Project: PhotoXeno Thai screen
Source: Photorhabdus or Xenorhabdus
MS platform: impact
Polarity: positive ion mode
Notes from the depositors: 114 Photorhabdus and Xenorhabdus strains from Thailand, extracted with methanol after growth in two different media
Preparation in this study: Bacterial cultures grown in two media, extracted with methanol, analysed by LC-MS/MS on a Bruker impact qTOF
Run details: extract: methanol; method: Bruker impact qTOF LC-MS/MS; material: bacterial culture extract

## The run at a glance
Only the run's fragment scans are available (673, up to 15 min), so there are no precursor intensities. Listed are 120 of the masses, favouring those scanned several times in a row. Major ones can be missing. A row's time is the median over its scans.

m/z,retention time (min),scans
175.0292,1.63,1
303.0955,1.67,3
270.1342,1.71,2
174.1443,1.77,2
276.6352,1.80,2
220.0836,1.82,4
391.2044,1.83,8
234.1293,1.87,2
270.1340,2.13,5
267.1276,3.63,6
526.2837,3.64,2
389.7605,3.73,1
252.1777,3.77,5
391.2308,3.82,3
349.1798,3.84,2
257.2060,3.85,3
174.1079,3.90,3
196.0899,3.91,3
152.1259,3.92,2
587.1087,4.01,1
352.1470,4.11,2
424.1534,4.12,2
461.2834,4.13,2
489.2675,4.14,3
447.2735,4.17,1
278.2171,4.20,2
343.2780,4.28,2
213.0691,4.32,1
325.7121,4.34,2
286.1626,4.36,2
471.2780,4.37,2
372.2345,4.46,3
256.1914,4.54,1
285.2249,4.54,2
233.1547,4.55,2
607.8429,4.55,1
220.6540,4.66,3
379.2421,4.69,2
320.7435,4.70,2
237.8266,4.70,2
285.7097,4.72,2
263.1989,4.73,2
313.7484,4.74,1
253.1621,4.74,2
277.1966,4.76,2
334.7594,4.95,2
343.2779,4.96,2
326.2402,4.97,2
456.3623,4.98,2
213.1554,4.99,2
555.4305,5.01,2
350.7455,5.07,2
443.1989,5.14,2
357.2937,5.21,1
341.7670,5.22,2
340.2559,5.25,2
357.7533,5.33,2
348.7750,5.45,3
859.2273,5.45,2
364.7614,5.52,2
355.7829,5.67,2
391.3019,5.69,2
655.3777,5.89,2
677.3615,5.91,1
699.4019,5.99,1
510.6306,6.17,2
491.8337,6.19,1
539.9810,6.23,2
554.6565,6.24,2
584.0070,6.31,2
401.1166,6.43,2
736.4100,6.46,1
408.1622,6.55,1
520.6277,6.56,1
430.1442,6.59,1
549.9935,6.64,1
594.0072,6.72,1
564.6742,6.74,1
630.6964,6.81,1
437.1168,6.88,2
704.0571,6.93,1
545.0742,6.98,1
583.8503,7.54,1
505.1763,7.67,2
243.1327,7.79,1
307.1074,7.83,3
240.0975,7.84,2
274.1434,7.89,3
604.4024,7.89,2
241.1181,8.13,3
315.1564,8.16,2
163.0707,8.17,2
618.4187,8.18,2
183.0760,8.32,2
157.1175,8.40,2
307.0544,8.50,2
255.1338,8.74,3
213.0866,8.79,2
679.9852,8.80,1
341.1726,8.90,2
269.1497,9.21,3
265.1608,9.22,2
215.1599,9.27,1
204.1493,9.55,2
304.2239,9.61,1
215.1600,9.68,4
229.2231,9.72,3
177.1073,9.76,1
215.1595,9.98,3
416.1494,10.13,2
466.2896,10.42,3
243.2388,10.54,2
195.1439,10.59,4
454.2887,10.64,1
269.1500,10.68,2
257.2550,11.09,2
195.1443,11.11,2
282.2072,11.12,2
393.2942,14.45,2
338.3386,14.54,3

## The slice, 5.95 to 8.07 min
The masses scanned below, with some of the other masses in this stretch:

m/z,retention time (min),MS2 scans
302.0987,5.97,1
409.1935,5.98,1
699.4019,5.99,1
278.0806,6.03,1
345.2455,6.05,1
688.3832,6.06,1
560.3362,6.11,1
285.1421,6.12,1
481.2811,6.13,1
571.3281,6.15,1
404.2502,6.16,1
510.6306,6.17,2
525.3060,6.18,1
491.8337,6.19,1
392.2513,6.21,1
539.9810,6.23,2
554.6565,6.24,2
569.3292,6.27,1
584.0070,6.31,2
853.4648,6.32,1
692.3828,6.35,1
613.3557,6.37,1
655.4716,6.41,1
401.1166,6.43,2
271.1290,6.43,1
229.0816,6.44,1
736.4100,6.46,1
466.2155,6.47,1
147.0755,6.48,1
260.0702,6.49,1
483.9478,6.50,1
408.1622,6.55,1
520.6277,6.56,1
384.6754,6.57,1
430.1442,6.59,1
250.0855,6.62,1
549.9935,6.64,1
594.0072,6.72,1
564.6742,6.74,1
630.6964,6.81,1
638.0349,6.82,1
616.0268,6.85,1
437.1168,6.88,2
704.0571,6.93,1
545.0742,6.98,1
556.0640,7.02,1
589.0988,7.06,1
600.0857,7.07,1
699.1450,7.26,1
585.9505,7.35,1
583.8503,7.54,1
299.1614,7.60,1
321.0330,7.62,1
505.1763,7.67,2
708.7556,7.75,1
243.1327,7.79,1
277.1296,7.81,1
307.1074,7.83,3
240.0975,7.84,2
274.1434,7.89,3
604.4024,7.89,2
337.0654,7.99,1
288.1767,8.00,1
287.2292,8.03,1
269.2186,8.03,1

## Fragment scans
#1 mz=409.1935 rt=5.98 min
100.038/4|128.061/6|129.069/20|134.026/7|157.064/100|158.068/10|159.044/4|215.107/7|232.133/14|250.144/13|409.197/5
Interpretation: Likely formula C20H28N2O7 ([M+H]+, ion C20H29N2O7+). This scan alone may not settle the call. Confidence 0.76.
Peak assignments:
  409.197 = C20H29N2O7+ (precursor)
  250.144 = C14H20NO3+
  232.133 = C14H18NO2+
  215.107 = C14H15O2+
  159.044 = C10H7O2+
  157.064 = C11H9O+
  129.069 = C10H9+
  100.038 = C4H6NO2+

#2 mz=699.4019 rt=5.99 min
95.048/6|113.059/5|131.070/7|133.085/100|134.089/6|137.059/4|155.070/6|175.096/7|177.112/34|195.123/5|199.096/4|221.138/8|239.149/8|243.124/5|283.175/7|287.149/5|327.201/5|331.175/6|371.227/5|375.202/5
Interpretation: Tentative formulas, best first: C40H59O10+, score 0.12. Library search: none.

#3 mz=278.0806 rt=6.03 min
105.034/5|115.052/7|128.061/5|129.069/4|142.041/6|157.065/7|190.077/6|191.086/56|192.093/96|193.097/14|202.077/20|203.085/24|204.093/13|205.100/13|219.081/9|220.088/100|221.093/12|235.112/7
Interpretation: Likely calcium adduct ion: CaC13H18O4+. Confidence 0.57.

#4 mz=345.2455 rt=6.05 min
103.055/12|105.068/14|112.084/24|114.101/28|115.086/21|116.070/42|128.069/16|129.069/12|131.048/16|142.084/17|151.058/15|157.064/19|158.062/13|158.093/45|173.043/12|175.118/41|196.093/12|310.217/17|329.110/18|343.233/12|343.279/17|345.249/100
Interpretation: Likely formula C16H32N4O4 ([M+H]+, ion C16H33N4O4+). This scan alone may not settle the call. Confidence 0.91.
Candidates for C16H32N4O4 [M+H]+, with the chance of each:
  CCCCCCCC(O)CC(=O)NC(CCCNC(=N)N)C(=O)O (in silico) 19%
  other 81%
Peak assignments:
  345.249 = C16H33N4O4+ (precursor)
  175.118 = C6H15N4O2+
  157.064 = C11H9O+
  131.048 = C9H7O+
  129.069 = C10H9+
  128.069 = C6H10NO2+
  116.070 = C5H10NO2+
  115.086 = C5H11N2O+
  114.101 = C5H12N3+
  105.068 = C8H9+
  103.055 = C8H7+

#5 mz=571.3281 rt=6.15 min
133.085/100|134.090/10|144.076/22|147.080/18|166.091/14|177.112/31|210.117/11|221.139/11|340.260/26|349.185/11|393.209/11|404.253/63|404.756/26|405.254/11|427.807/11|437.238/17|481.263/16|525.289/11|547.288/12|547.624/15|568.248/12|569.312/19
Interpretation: Precursor loses C2H6O to 525.289. No formula scored well. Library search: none.

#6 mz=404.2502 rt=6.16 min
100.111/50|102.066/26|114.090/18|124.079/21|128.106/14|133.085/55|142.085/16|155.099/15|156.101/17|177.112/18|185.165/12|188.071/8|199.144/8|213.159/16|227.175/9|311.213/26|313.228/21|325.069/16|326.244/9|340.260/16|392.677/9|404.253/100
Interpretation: By mass alone: 100.111 C6H14N+. Tentative formulas, best first: C22H34N3O4+, score 0.10. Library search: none.

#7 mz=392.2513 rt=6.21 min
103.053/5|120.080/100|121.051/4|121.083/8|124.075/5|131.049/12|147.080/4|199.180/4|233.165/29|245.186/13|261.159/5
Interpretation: [M+H]+ of C21H33N3O4; a weak lead is Phe-Leu-Ile, CCC(C)C(NC(=O)C(CC(C)C)NC(=O)C(N)Cc1ccccc1)C(=O)O or something close to it. Confidence 0.52.
Peak assignments:
  261.159 = C15H21N2O2+
  233.165 = C14H21N2O+
  199.180 = C11H23N2O+
  147.080 = C10H11O+
  131.049 = C9H7O+
  124.075 = C7H10NO+
  120.080 = C8H10N+
  103.053 = C8H7+

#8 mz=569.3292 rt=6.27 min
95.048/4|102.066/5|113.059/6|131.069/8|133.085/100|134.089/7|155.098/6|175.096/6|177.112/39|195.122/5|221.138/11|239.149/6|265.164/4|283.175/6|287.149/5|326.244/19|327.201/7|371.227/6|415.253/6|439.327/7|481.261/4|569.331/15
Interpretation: Tentative formulas, best first: C30H49O10+, score 0.25. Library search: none.

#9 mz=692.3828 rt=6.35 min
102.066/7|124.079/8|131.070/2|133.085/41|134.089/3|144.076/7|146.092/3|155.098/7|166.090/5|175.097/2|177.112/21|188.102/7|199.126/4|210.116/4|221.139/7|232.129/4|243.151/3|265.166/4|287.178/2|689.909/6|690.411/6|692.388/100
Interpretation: Ion formula probably C33H58NO14+. Confidence 0.61.
Peak assignments:
  692.388 = C33H58NO14+ (precursor)
  287.178 = C22H23+
  131.070 = C6H11O3+

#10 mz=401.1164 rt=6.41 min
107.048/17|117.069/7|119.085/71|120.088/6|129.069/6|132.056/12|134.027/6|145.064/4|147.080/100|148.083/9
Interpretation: Tentative formulas, best first: C16H21N2O10+, score 0.18. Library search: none.

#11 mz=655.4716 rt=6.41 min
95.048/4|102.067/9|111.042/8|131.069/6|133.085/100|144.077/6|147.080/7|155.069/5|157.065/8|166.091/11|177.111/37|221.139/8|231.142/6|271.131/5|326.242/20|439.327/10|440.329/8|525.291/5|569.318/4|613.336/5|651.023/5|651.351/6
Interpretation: Ion formula probably C33H63N6O7+. This scan alone may not settle the call. Confidence 0.64.
Peak assignments:
  439.327 = C23H43N4O4+
  231.142 = C9H19N4O3+
  157.065 = C11H9O+
  155.069 = C8H11O3+
  147.080 = C10H11O+
  131.069 = C6H11O3+
  102.067 = C3H8N3O+
  95.048 = C6H7O+

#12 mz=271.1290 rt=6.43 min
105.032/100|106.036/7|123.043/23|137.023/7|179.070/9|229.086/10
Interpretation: Ion formula probably C15H20NaO3+. Confidence 0.51.
Peak assignments:
  179.070 = C10H11O3+ loss of C5H9Na
  137.023 = C7H5O3+
  123.043 = C7H7O2+
  105.032 = C7H5O+

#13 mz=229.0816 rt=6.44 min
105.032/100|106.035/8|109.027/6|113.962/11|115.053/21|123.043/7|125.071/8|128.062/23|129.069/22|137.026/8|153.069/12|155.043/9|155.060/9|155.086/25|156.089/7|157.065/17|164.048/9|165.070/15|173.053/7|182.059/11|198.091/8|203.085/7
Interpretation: Likely formula C14H12O3 ([M+H]+, ion C14H13O3+). This scan alone may not settle the call. Confidence 0.81.
Peak assignments:
  165.070 = C13H9+ loss of CH2O2 + H2O
  157.065 = C11H9O+ loss of C3H4O2
  155.086 = C12H11+ loss of C2H2O3
  153.069 = C12H9+ loss of C2H4O3
  129.069 = C10H9+
  123.043 = C7H7O2+
  115.053 = C9H7+
  109.027 = C6H5O2+
  105.032 = C7H5O+

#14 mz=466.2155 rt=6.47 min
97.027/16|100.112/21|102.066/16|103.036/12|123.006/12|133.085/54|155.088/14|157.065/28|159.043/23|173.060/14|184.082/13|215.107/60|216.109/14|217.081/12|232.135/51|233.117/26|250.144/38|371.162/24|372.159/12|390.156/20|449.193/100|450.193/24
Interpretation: Ion formula probably C22H32N3O8+. Confidence 0.50.
Candidates, with the chance of each:
  CC(=O)NC1CC(=O)OC1C(O)C(=O)NC(CC(C)C)C1Cc2cccc(O)c2C(=O)O1 as [M+NH4]+ 7%
  CC(=O)NC(CC(N)=O)C(O)C(O)C(=O)NC(CC(C)C)C1Cc2cccc(O)c2C(=O)O1 as [M+H]+ 7%
  CC(=O)NC(CC(O)C(O)C(=O)NC(CC(C)C)C1Cc2cccc(O)c2C(=O)O1)C(N)=O as [M+H]+ (in silico) 4%
  other 82%
Peak assignments:
  449.193 = C22H29N2O8+ loss of NH3
  390.156 = C20H24NO7+ loss of C2H8N2O
  372.159 = C17H26NO8+ loss of C5H6N2
  371.162 = C20H23N2O5+
  250.144 = C14H20NO3+
  233.117 = C14H17O3+
  217.081 = C8H13N2O5+
  215.107 = C14H15O2+
  173.060 = C11H9O2+
  159.043 = C10H7O2+
  157.065 = C11H9O+
  102.066 = C3H8N3O+
  100.112 = C6H14N+

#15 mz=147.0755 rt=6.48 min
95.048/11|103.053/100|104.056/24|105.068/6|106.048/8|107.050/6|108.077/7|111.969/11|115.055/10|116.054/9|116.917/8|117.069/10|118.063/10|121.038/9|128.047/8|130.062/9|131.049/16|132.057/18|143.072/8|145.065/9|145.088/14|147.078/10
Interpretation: Ion formula probably C5H11N2O3+. This scan alone may not settle the call. Much of the strong signal is not assigned to this ion.

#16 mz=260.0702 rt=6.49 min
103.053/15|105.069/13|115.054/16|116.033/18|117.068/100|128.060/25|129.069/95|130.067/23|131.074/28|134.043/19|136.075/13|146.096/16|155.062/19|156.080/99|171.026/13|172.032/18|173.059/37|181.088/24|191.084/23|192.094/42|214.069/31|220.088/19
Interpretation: By mass alone: 116.033 C4H6NO3+. Tentative formulas, best first: C14H14NO2S+, score 0.30. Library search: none.

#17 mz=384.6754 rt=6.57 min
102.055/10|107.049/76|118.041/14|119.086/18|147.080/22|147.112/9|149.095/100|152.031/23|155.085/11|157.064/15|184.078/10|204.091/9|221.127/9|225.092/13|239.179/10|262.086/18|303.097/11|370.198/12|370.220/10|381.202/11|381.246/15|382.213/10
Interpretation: By mass alone: 102.055 C4H8NO2+. No formula scored well. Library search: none.

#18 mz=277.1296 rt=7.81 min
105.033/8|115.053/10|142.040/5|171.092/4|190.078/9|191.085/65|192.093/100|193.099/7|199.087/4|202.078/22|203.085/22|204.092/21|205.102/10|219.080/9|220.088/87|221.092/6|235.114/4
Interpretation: Likely calcium adduct ion: CaC11H25O5+. Confidence 0.58.

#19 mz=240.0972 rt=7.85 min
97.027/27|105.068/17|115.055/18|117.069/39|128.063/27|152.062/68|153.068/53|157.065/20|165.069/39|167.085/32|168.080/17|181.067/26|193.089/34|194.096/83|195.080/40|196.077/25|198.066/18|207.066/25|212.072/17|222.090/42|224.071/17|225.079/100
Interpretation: Ion formula probably C15H14NO2+. Confidence 0.73.
Peak assignments:
  224.071 = C14H10NO2+ loss of CH4
  222.090 = C15H12NO+ loss of H2O
  196.077 = C13H10NO+ loss of C2H4O
  195.080 = C14H11O+ loss of CH3NO
  194.096 = C14H12N+ loss of CH2O2
  168.080 = C12H10N+ loss of C3H4O2
  167.085 = C13H11+ loss of C2H3NO2
  165.069 = C13H9+ loss of C2H5NO2
  157.065 = C11H9O+ loss of C4H5NO
  153.068 = C12H9+ loss of C3H5NO2
  117.069 = C9H9+
  115.055 = C9H7+
  105.068 = C8H9+
  97.027 = C5H5O2+

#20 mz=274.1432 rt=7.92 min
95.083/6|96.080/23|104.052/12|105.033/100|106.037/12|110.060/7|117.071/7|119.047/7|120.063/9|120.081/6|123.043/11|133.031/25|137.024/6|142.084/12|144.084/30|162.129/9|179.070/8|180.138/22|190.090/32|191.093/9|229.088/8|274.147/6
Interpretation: Ion formula probably C16H20NO3+. This scan alone may not settle the call. Confidence 0.70.
Peak assignments:
  179.070 = C10H11O3+ loss of C6H9N
  162.129 = C11H16N+
  142.084 = C7H12NO2+
  137.024 = C7H5O3+
  123.043 = C7H7O2+
  120.081 = C8H10N+
  120.063 = C4H10NO3+
  119.047 = C8H7O+
  117.071 = C9H9+
  110.060 = C6H8NO+
  105.033 = C7H5O+
  96.080 = C6H10N+
  95.083 = C7H11+

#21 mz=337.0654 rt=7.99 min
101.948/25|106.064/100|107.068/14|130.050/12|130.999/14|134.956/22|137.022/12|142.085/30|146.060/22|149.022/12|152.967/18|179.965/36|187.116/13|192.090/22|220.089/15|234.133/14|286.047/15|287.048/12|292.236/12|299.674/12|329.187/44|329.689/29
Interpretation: Ion formula probably C19H13O6+. This scan alone may not settle the call. Much of the strong signal is not assigned to this ion.

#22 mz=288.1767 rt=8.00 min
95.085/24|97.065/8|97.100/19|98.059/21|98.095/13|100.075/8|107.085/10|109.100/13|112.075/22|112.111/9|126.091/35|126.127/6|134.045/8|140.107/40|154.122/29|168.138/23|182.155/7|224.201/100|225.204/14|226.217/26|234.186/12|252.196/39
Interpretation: By mass alone: 126.127 C8H16N+, 112.111 C7H14N+, 98.095 C6H12N+, 97.100 C7H13+. No formula scored well. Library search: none.

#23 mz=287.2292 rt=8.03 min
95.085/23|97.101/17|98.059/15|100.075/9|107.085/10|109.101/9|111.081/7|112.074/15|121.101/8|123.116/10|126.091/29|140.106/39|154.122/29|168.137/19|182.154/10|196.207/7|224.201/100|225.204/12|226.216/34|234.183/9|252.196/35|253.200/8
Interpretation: By mass alone: 97.101 C7H13+. Tentative formulas, best first: C15H31N2O3+, score 0.23. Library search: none.

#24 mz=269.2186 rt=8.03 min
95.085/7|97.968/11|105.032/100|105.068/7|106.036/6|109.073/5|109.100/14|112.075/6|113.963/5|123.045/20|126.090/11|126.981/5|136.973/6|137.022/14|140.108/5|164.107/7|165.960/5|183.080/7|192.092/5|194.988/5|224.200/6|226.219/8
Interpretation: Tentative formulas, best first: C15H29N2O2+, score 0.09. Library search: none.

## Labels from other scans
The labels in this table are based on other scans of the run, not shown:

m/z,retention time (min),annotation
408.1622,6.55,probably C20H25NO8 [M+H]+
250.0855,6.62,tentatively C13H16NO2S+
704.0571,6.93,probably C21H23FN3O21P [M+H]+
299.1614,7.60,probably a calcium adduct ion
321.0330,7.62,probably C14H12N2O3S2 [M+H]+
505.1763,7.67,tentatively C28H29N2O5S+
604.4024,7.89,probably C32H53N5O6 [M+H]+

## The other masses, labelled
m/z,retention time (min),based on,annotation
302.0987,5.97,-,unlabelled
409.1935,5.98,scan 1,probably C20H28N2O7 [M+H]+
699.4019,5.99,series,"likely an ethoxylated polymer, in a series with steps of C2H4O"
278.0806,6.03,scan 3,probably a calcium adduct ion
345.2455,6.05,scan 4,probably C16H32N4O4 [M+H]+
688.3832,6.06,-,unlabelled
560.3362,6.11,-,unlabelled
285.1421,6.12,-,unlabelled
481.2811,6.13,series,"likely an ethoxylated polymer, in a series with steps of C2H4O"
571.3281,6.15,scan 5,unlabelled
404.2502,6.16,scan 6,unlabelled
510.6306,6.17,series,"likely an ethoxylated polymer, in a series with steps of C2H4O"
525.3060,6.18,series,"likely an ethoxylated polymer, in a series with steps of C2H4O"
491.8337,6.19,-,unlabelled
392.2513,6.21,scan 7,"tentatively Phe-Leu-Ile or an isomer, C21H33N3O4 [M+H]+"
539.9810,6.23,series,"likely an ethoxylated polymer, in a series with steps of C2H4O"
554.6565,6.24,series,"likely an ethoxylated polymer, in a series with steps of C2H4O"
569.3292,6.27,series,"likely an ethoxylated polymer, in a series with steps of C2H4O"
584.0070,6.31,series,"likely an ethoxylated polymer, in a series with steps of C2H4O"
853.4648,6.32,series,"likely an ethoxylated polymer, in a series with steps of C2H4O"
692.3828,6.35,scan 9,tentatively C33H58NO14+
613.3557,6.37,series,"likely an ethoxylated polymer, in a series with steps of C2H4O"
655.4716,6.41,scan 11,tentatively C33H63N6O7+
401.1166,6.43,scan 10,unlabelled
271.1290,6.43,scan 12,tentatively C15H20NaO3+
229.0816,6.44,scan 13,probably C14H12O3 [M+H]+
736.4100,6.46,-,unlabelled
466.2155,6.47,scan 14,tentatively C22H32N3O8+
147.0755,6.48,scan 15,tentatively C5H11N2O3+ (the spectrum may be mixed)
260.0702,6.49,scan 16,unlabelled
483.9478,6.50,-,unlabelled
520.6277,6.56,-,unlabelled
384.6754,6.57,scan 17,unlabelled
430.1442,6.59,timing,probably [M+Na]+ of the molecule that gives 408.1622 (C20H25NO8)
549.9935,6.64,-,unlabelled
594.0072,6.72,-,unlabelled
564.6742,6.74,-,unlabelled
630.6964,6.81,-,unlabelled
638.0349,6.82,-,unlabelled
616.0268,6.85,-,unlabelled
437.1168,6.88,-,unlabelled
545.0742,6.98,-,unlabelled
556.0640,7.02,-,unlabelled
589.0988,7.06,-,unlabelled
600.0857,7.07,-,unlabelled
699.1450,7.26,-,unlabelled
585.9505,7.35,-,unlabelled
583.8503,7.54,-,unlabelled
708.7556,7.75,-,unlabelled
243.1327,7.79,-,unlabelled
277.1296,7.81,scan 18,probably a calcium adduct ion
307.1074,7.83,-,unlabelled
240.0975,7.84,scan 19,tentatively C15H14NO2+
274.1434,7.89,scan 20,tentatively C16H20NO3+
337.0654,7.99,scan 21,tentatively C19H13O6+ (the spectrum may be mixed)
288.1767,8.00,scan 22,unlabelled
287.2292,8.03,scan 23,unlabelled
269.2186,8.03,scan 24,unlabelled

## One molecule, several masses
- At 6.55 min, 2 masses probably come from one molecule, C20H25NO8: 408.1622 [M+H]+ and 430.1442 [M+Na]+.